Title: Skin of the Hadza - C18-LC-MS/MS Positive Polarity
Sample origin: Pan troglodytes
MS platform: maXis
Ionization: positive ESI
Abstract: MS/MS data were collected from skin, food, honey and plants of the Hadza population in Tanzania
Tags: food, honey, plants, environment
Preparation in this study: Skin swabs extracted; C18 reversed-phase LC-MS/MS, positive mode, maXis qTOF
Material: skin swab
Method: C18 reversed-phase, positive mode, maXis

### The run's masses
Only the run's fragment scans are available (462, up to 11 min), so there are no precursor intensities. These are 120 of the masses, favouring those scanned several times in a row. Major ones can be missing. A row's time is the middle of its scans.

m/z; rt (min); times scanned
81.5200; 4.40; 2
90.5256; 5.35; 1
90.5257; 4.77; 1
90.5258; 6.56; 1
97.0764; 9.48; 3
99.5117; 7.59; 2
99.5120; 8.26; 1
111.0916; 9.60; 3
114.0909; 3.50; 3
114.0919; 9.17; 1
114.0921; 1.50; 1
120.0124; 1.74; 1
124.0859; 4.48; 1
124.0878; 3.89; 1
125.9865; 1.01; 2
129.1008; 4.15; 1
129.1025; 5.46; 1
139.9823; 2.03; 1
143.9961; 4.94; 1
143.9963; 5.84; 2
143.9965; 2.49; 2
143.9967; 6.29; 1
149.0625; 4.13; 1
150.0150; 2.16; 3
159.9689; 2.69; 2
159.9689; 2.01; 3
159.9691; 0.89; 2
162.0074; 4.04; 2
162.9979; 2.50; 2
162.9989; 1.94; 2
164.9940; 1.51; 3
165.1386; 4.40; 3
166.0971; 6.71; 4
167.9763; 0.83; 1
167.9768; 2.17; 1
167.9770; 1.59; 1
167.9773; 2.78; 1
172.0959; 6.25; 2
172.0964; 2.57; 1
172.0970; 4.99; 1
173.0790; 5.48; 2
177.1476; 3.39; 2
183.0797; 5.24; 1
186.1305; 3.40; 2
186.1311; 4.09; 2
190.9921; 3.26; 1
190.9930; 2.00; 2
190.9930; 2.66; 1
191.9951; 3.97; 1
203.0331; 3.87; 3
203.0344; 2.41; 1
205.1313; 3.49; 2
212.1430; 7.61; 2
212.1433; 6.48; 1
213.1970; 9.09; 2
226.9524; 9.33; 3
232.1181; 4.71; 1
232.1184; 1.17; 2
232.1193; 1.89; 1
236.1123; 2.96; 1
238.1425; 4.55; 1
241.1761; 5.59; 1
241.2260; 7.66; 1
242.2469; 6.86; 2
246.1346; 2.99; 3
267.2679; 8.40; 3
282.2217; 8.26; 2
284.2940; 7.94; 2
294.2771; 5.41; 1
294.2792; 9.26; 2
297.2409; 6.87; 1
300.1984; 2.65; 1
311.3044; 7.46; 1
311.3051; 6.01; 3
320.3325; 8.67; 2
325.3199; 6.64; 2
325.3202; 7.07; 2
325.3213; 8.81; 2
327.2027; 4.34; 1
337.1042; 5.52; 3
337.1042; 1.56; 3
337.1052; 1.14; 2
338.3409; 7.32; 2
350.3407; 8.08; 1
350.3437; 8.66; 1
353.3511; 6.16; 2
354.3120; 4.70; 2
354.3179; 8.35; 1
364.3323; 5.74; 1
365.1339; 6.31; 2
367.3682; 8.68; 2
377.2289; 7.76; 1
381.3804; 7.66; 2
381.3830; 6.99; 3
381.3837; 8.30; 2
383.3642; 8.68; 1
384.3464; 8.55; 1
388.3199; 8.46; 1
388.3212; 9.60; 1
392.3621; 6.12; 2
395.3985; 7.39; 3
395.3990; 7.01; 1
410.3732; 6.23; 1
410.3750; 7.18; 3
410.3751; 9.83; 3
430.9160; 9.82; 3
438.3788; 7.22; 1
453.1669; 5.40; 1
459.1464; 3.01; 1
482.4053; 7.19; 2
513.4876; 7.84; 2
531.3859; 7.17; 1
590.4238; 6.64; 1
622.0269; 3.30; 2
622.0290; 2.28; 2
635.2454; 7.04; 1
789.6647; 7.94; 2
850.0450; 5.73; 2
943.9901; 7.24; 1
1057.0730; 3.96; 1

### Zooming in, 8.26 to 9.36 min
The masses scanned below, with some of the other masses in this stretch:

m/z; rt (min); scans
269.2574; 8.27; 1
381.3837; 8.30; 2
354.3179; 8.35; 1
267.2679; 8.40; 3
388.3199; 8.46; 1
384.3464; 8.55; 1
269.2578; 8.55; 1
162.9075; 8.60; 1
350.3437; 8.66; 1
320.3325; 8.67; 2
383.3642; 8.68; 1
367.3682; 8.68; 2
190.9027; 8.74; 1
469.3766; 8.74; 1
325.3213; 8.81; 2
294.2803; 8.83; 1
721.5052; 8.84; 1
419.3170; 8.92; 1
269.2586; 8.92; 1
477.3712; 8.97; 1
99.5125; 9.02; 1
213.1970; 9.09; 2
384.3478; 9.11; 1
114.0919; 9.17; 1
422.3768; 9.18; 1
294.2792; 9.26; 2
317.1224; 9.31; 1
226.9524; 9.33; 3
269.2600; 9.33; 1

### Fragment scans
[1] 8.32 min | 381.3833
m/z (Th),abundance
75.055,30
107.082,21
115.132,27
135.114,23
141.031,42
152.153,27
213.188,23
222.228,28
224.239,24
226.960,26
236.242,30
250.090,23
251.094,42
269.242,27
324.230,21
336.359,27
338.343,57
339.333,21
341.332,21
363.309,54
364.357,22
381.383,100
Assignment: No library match. No confident formula. Precursor loses NH3 to 364.357. Fragments with one fitting formula: 75.055 C2H7N2O+.

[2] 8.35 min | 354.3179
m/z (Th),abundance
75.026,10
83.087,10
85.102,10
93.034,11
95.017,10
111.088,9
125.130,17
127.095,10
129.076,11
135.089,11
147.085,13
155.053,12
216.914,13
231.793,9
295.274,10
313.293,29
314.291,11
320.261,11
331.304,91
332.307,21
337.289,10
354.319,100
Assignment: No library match. No confident formula. Precursor loses NH3 to 337.289. Fragments with one fitting formula: 85.102 C6H13+, 83.087 C6H11+.

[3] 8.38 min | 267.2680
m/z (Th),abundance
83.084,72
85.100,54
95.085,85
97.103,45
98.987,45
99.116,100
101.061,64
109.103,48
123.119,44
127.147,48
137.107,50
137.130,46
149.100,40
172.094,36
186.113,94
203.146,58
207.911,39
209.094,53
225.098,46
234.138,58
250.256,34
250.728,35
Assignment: Composition C18H35O+; not identified further. Some main peaks are unassigned, so the spectrum may be mixed.

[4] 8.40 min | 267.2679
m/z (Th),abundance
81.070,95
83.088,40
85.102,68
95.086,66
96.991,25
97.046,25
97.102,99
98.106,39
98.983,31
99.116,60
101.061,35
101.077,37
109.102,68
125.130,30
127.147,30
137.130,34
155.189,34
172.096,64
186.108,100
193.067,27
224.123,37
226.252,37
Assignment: Ion formula probably C18H35O+. Some main peaks are unassigned, so the spectrum may be mixed.

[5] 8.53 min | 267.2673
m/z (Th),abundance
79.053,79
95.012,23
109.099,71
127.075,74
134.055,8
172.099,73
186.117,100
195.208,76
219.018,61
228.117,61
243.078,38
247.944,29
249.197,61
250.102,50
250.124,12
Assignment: Ion formula probably C18H35O+. A better scan would help confirm this. Some main peaks are unassigned, so the spectrum may be mixed.

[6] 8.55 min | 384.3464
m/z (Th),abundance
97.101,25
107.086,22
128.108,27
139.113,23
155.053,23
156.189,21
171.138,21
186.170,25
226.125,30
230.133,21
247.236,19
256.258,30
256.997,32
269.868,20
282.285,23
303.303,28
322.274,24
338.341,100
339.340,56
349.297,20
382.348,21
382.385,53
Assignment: Ion formula probably C23H46NO3+. A better scan would help confirm this. Some main peaks are unassigned, so the spectrum may be mixed.

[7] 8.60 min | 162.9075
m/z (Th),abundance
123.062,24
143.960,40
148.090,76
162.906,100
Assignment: Reads as inorganic or metal-containing ion. A better scan would help confirm this.

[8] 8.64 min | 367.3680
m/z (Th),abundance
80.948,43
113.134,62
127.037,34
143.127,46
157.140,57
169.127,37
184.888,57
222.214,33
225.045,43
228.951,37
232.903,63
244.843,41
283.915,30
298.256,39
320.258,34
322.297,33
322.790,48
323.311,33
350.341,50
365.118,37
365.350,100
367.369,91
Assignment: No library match. No confident formula. Precursor loses NH3 to 350.341. Fragments with one fitting formula: 113.134 C8H17+.

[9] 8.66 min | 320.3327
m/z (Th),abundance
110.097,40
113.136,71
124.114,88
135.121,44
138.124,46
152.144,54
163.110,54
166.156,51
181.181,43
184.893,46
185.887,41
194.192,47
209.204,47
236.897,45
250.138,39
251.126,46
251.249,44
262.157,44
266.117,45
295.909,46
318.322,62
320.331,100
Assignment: Ion formula probably C22H42N+. Some main peaks are unassigned, so the spectrum may be mixed.

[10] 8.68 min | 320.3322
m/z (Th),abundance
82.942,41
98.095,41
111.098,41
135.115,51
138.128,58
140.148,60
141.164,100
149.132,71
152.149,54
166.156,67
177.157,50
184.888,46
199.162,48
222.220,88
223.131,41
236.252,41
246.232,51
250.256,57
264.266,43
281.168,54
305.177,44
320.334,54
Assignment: Ion formula probably C22H42N+.

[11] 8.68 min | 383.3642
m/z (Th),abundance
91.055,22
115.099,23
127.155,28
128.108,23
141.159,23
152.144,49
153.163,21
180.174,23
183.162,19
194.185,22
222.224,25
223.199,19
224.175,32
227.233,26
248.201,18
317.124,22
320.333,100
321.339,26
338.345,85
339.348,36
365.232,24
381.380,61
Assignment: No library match. No confident formula. Precursor loses CH3NO to 338.345. Fragments with one fitting formula: 153.163 C11H21+, 152.144 C10H18N+, 128.108 C7H14NO+, 91.055 C7H7+. Commonly read as 91.055 (benzyl or tropylium), though other structures fit.

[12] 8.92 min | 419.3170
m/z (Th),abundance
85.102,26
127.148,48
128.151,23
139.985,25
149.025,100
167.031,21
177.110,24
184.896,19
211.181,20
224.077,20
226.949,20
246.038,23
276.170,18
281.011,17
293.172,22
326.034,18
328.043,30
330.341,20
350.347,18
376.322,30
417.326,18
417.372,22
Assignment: Ion formula probably C26H43O4+. Some main peaks are unassigned, so the spectrum may be mixed.

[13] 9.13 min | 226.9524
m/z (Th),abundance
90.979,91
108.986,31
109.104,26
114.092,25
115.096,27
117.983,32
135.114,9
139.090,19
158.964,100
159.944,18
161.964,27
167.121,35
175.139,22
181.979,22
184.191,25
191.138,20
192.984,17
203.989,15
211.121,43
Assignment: Reads as salt cluster ion. A better scan would help confirm this.

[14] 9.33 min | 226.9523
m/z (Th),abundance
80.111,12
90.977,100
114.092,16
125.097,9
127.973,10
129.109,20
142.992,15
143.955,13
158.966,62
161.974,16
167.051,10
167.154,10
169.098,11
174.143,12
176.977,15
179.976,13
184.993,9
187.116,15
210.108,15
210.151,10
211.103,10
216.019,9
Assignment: Reads as salt cluster ion. A better scan would help confirm this.

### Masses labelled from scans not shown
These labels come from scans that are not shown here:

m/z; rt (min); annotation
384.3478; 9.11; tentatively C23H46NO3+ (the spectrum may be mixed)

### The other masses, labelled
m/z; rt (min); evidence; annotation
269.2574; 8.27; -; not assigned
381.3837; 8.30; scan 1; not assigned
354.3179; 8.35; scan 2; not assigned
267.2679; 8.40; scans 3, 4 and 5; probably C18H35O+ (the spectrum may be mixed)
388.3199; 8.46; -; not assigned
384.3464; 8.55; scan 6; tentatively C23H46NO3+ (the spectrum may be mixed)
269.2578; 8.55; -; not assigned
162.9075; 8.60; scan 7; probably an inorganic or metal-containing ion
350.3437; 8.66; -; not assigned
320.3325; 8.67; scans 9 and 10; tentatively C22H42N+ (the spectrum may be mixed)
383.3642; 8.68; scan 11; not assigned
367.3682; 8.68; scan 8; not assigned
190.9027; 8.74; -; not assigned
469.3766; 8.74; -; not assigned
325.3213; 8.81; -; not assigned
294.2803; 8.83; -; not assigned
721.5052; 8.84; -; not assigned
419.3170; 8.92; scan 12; tentatively C26H43O4+ (the spectrum may be mixed)
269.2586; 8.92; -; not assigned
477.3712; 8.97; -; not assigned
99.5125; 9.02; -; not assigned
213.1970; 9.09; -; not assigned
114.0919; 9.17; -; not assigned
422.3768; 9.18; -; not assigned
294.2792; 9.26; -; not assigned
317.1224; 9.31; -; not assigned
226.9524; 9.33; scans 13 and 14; probably a salt cluster ion
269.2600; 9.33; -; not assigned